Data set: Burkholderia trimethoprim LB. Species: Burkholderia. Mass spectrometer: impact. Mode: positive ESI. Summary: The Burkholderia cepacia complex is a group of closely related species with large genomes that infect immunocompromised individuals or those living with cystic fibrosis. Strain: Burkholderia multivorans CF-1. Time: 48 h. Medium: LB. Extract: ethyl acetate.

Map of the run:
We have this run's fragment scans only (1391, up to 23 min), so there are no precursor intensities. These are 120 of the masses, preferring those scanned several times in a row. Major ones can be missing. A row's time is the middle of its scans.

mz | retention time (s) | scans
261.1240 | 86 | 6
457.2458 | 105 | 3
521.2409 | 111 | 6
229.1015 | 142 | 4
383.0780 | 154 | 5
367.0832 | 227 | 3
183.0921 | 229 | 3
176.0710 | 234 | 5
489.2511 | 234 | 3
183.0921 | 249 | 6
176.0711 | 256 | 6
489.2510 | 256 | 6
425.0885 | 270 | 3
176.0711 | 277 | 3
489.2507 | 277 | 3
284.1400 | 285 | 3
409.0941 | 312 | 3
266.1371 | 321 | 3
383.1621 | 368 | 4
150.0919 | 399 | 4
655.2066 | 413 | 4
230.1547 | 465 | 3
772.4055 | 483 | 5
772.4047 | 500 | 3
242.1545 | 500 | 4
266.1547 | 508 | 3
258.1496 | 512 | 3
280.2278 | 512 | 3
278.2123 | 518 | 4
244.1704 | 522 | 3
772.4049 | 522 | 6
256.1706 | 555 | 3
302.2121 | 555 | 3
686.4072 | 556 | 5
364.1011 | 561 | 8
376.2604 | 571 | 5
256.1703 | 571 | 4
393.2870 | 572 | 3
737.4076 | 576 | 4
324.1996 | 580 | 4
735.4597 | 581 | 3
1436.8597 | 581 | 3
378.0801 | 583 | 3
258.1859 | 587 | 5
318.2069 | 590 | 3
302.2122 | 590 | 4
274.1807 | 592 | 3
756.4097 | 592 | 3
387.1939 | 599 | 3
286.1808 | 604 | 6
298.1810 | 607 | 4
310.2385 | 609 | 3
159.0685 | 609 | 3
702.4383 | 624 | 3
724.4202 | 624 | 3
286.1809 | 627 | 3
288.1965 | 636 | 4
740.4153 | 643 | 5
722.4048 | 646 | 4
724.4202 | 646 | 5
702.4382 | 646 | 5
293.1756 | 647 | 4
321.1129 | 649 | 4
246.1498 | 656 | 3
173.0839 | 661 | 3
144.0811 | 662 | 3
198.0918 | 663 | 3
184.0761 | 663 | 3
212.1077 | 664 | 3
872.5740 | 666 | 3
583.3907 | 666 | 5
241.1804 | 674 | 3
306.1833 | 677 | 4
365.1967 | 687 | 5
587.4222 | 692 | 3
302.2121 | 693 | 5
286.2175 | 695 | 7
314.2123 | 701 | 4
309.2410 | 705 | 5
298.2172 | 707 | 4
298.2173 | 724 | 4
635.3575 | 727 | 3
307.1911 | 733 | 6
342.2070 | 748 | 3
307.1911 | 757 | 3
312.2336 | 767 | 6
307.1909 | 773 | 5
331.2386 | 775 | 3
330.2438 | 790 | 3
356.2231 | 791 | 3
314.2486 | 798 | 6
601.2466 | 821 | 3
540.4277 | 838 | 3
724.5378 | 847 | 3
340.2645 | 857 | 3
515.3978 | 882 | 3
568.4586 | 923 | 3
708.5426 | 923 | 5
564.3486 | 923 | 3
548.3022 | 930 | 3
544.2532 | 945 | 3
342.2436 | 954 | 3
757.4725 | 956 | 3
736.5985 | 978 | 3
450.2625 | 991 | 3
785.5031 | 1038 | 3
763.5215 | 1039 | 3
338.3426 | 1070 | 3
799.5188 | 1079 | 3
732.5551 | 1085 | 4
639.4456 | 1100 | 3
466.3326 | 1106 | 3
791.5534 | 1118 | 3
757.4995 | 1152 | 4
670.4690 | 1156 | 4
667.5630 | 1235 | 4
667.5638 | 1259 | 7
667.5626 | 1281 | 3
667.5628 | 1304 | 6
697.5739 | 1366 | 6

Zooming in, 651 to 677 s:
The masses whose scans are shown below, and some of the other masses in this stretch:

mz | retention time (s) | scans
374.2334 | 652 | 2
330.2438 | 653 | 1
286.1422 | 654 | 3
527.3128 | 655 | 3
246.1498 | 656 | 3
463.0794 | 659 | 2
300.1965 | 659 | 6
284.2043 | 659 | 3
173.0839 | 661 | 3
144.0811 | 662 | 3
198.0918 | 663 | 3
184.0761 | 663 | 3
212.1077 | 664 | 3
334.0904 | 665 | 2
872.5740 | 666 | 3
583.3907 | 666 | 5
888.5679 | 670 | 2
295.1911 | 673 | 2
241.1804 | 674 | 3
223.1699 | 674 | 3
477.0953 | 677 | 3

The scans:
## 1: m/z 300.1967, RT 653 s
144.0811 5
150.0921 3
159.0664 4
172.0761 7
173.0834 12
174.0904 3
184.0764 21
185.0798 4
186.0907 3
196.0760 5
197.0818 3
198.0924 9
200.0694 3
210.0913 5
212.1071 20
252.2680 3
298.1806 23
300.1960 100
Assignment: Formula candidates: C19H26NO2+ 0.82. Top candidate: [M+H]+ of C19H25NO2. Assuming C19H26NO2+: assigned product ions: 212.1071 C14H14NO+, 198.0924 C13H12NO+, 186.0907 C12H12NO+, 184.0764 C12H10NO+, 172.0761 C11H10NO+, 150.0921 C9H12NO+, 144.0811 C10H10N+.

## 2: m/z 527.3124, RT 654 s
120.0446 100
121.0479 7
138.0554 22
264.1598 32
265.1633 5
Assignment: Ion formula probably C30H43N2O6+.
Fragment ions: 120.0446 = C7H6NO+; 138.0554 = C7H8NO2+; 264.1598 = C15H22NO3+
Candidates for C15H21NO3 [2M+H]+, with the chance of each: N-octanoylanthranilic acid, CCCCCCCC(=O)Nc1ccccc1C(=O)O: 26%; octanoyl 2-aminobenzoate, CCCCCCCC(=O)OC(=O)c1ccccc1N: 5%; none of these: 69%

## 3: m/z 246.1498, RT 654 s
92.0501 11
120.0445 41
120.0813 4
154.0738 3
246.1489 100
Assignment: C15H20NO2+; most likely C15H19NO2 as [M+H]+. No structure assigned.
Fragment ions: 92.0501 = C6H6N+ (loss of C9H14O2); 120.0445 = C7H6NO+ (loss of C8H14O); 120.0813 = C8H10N+ (loss of C7H10O2); 246.1489 = C15H20NO2+ (precursor)

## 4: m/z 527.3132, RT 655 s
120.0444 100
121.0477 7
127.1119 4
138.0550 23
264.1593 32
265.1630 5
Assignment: Ion formula probably C30H43N2O6+.
Fragment ions: 120.0444 = C7H6NO+; 127.1119 = C8H15O+; 138.0550 = C7H8NO2+; 264.1593 = C15H22NO3+
Candidates for C15H21NO3 [2M+H]+, with the chance of each: N-octanoylanthranilic acid, CCCCCCCC(=O)Nc1ccccc1C(=O)O: 26%; octanoyl 2-aminobenzoate, CCCCCCCC(=O)OC(=O)c1ccccc1N: 5%; none of these: 69%

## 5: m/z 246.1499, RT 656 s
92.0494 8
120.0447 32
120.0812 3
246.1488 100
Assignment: C15H20NO2+; most likely C15H19NO2 as [M+H]+. No structure assigned.
Fragment ions: 92.0494 = C6H6N+ (loss of C9H14O2); 120.0447 = C7H6NO+ (loss of C8H14O); 120.0812 = C8H10N+ (loss of C7H10O2); 246.1488 = C15H20NO2+ (precursor)

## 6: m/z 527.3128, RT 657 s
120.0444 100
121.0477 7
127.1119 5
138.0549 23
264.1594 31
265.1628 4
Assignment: Ion formula probably C30H43N2O6+.
Fragment ions: 120.0444 = C7H6NO+; 127.1119 = C8H15O+; 138.0549 = C7H8NO2+; 264.1594 = C15H22NO3+
Candidates for C15H21NO3 [2M+H]+, with the chance of each: N-octanoylanthranilic acid, CCCCCCCC(=O)Nc1ccccc1C(=O)O: 26%; octanoyl 2-aminobenzoate, CCCCCCCC(=O)OC(=O)c1ccccc1N: 5%; none of these: 69%

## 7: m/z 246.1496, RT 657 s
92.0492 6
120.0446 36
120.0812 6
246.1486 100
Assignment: C15H20NO2+; most likely C15H19NO2 as [M+H]+. No structure assigned.
Fragment ions: 92.0492 = C6H6N+ (loss of C9H14O2); 120.0446 = C7H6NO+ (loss of C8H14O); 120.0812 = C8H10N+ (loss of C7H10O2); 246.1486 = C15H20NO2+ (precursor)

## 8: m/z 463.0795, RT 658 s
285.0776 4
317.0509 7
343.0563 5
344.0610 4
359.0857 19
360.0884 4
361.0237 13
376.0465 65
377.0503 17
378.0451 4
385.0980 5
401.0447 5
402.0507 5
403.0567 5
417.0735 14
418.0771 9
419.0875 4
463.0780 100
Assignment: Mass differences fit CH2O2 to 417.0735. Formula candidates: C18H20N2NaO9S+ 0.11.

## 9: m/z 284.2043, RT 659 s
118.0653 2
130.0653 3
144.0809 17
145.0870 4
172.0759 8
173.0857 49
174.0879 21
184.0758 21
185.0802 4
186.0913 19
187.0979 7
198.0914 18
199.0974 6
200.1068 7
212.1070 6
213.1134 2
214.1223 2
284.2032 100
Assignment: Not annotated.

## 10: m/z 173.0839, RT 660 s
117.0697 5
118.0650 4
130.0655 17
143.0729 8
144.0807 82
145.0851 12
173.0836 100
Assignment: Low-mass fragments fit 144.0807 C10H10N+, 130.0655 C9H8N+, 118.0650 C8H8N+, 117.0697 C9H9+.

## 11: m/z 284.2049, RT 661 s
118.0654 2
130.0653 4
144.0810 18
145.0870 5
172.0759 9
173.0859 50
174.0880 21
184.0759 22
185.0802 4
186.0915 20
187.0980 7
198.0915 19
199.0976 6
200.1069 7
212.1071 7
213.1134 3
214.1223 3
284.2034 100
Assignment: No confident match or formula.

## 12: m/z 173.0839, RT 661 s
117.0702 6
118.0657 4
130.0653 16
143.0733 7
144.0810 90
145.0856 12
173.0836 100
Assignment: Low-mass fragments fit 144.0810 C10H10N+, 130.0653 C9H8N+, 117.0702 C9H9+.

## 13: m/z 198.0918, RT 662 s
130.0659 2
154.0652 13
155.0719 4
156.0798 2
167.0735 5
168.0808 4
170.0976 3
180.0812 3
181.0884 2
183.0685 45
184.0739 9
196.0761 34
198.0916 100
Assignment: Ion formula C13H12NO+; adduct and structure open.
Fragment ions: 130.0659 = C9H8N+ (loss of C4H4O); 154.0652 = C11H8N+ (loss of C2H4O); 167.0735 = C12H9N+•; 168.0808 = C12H10N+ (loss of CH2O); 180.0812 = C13H10N+ (loss of H2O); 183.0685 = C12H9NO+•; 198.0916 = C13H12NO+ (precursor)

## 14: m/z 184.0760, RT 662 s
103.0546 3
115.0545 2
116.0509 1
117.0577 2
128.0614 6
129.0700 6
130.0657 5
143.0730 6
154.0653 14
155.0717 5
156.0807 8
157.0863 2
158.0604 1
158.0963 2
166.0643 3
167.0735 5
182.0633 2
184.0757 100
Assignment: Ion formula C12H10NO+; adduct and structure open.
Fragment ions: 103.0546 = C8H7+ (loss of C4H3NO); 115.0545 = C9H7+ (loss of C3H3NO); 117.0577 = C8H7N+•; 128.0614 = C10H8+•; 129.0700 = C10H9+ (loss of C2HNO); 130.0657 = C9H8N+ (loss of C3H2O); 143.0730 = C10H9N+•; 154.0653 = C11H8N+ (loss of CH2O); 156.0807 = C11H10N+ (loss of CO); 158.0604 = C10H8NO+ (loss of C2H2); 166.0643 = C12H8N+ (loss of H2O); 167.0735 = C12H9N+•; 184.0757 = C12H10NO+ (precursor)

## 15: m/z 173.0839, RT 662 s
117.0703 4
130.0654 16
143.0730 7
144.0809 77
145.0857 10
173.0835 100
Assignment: Low-mass fragments fit 144.0809 C10H10N+, 130.0654 C9H8N+, 117.0703 C9H9+.

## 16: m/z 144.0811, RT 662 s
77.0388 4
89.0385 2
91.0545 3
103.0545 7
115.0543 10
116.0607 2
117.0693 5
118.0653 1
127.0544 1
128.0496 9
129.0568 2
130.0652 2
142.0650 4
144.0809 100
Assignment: Ion formula C10H10N+; adduct and structure open.
Fragment ions: 77.0388 = C6H5+ (loss of C4H5N); 89.0385 = C7H5+ (loss of C3H5N); 91.0545 = C7H7+ (loss of C3H3N); 103.0545 = C8H7+ (loss of C2H3N); 115.0543 = C9H7+ (loss of CH3N); 117.0693 = C9H9+ (loss of HCN); 118.0653 = C8H8N+ (loss of C2H2); 127.0544 = C10H7+ (loss of NH3); 128.0496 = C9H6N+ (loss of CH4); 129.0568 = C9H7N+•; 130.0652 = C9H8N+ (loss of CH2); 144.0809 = C10H10N+ (precursor)

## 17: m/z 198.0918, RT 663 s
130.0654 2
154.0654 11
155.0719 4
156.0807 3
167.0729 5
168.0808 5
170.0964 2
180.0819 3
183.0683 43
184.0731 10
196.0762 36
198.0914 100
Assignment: C13H12NO+; most likely C13H11NO as [M+H]+. No structure assigned.
Fragment ions: 130.0654 = C9H8N+ (loss of C4H4O); 154.0654 = C11H8N+ (loss of C2H4O); 156.0807 = C11H10N+ (loss of C2H2O); 167.0729 = C12H9N+•; 168.0808 = C12H10N+ (loss of CH2O); 170.0964 = C12H12N+ (loss of CO); 180.0819 = C13H10N+ (loss of H2O); 183.0683 = C12H9NO+•; 198.0914 = C13H12NO+ (precursor)

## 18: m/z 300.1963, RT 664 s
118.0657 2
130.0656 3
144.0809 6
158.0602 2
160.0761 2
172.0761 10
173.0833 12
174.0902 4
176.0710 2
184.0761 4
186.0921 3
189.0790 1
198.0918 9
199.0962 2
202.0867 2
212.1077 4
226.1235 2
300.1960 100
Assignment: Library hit: [O-][n+]1c(CC=CCCCCCC)c(C)c(O)c2ccccc21; C19H25NO2; [M+H]+.
Fragment ions: 118.0657 = C8H8N+ (loss of C11H18O2); 130.0656 = C9H8N+ (loss of C10H18O2); 144.0809 = C10H10N+ (loss of C9H16O2); 158.0602 = C10H8NO+ (loss of C9H18O); 160.0761 = C10H10NO+ (loss of C9H16O); 172.0761 = C11H10NO+ (loss of C8H16O); 173.0833 = C11H11NO+•; 176.0710 = C10H10NO2+ (loss of C9H16); 184.0761 = C12H10NO+ (loss of C7H16O); 186.0921 = C12H12NO+ (loss of C7H14O); 189.0790 = C11H11NO2+•; 198.0918 = C13H12NO+ (loss of C6H14O); 202.0867 = C12H12NO2+ (loss of C7H14); 212.1077 = C14H14NO+ (loss of C5H12O); 226.1235 = C15H16NO+ (loss of C4H10O); 300.1960 = C19H26NO2+ (precursor)

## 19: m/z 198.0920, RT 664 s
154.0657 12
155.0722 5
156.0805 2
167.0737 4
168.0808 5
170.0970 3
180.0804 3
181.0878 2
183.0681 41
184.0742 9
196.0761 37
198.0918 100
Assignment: C13H12NO+; most likely C13H11NO as [M+H]+. No structure assigned.
Fragment ions: 154.0657 = C11H8N+ (loss of C2H4O); 155.0722 = C11H9N+•; 156.0805 = C11H10N+ (loss of C2H2O); 168.0808 = C12H10N+ (loss of CH2O); 170.0970 = C12H12N+ (loss of CO); 180.0804 = C13H10N+ (loss of H2O); 183.0681 = C12H9NO+•; 198.0918 = C13H12NO+ (precursor)

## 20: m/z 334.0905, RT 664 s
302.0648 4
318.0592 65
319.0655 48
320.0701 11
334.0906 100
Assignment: C20H16NO2S+; most likely C20H15NO2S as [M+H]+. No structure assigned.
Fragment ions: 318.0592 = C19H12NO2S+ (loss of CH4); 319.0655 = C19H13NO2S+•; 334.0906 = C20H16NO2S+ (precursor)

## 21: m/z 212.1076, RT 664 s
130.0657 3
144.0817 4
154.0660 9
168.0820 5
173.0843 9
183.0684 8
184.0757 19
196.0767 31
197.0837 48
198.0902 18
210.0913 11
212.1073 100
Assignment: Mass differences fit C2H4 to 184.0757. Low-mass fragments fit 130.0657 C9H8N+.

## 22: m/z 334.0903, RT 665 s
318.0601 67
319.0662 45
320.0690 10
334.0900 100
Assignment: C20H16NO2S+; most likely C20H15NO2S as [M+H]+. No structure assigned.

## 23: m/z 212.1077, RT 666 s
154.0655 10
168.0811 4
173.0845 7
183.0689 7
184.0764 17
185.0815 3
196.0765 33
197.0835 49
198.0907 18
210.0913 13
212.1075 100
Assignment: Mass differences fit C2H4 to 184.0764. Low-mass fragments fit 154.0655 C11H8N+.

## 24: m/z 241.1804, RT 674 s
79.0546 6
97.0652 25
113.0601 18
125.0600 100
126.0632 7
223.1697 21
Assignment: Ion formula C14H25O3+; adduct and structure open.
Fragment ions: 79.0546 = C6H7+ (loss of C8H18O3); 97.0652 = C6H9O+ (loss of C8H16O2); 113.0601 = C6H9O2+ (loss of C8H16O); 125.0600 = C7H9O2+ (loss of C7H16O); 223.1697 = C14H23O2+ (loss of H2O)

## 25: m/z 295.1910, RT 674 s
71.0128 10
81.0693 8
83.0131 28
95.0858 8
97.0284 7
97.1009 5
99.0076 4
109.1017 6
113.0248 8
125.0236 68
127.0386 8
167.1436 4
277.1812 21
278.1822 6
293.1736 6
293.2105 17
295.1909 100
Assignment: C17H27O4+; most likely C17H26O4 as [M+H]+. No structure assigned.
Fragment ions: 71.0128 = C3H3O2+; 81.0693 = C6H9+; 83.0131 = C4H3O2+; 95.0858 = C7H11+; 97.0284 = C5H5O2+ (loss of C12H22O2); 97.1009 = C7H13+ (loss of C10H14O4); 99.0076 = C4H3O3+ (loss of C13H24O); 109.1017 = C8H13+ (loss of C9H14O4); 125.0236 = C6H5O3+ (loss of C11H22O); 127.0386 = C6H7O3+ (loss of C11H20O); 167.1436 = C11H19O+ (loss of C6H8O3); 295.1909 = C17H27O4+ (precursor)

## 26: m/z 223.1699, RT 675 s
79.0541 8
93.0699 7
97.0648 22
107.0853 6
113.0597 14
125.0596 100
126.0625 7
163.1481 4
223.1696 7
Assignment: Ion formula C14H23O2+; adduct and structure open.
Fragment ions: 79.0541 = C6H7+ (loss of C8H16O2); 93.0699 = C7H9+ (loss of C7H14O2); 97.0648 = C6H9O+ (loss of C8H14O); 107.0853 = C8H11+ (loss of C6H12O2); 113.0597 = C6H9O2+ (loss of C8H14); 125.0596 = C7H9O2+ (loss of C7H14); 163.1481 = C12H19+ (loss of C2H4O2); 223.1696 = C14H23O2+ (precursor)

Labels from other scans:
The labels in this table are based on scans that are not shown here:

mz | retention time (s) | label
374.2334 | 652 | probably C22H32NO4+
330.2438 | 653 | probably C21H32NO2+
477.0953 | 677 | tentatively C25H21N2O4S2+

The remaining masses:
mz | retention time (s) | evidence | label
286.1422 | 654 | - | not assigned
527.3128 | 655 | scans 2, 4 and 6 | tentatively C30H43N2O6+
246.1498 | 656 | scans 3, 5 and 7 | probably C15H19NO2 [M+H]+
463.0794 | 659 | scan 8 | not assigned
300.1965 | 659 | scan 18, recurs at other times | putatively CCCCCCC=CCc1c(C)c(O)c2ccccc2[n+]1[O-], C19H25NO2 [M+H]+ (perhaps background, or a peak's tail)
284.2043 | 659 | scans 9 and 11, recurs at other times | not assigned (perhaps background, or a peak's tail)
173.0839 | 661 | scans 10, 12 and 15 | not assigned
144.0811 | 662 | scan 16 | C10H10N+
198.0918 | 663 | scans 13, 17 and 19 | probably C13H11NO [M+H]+
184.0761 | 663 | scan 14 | C12H10NO+
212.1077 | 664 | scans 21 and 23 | not assigned
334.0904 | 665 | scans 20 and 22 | probably C20H15NO2S [M+H]+
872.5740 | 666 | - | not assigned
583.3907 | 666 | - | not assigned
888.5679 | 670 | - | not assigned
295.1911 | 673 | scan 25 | probably C17H26O4 [M+H]+
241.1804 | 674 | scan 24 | C14H25O3+
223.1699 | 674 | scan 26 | C14H23O2+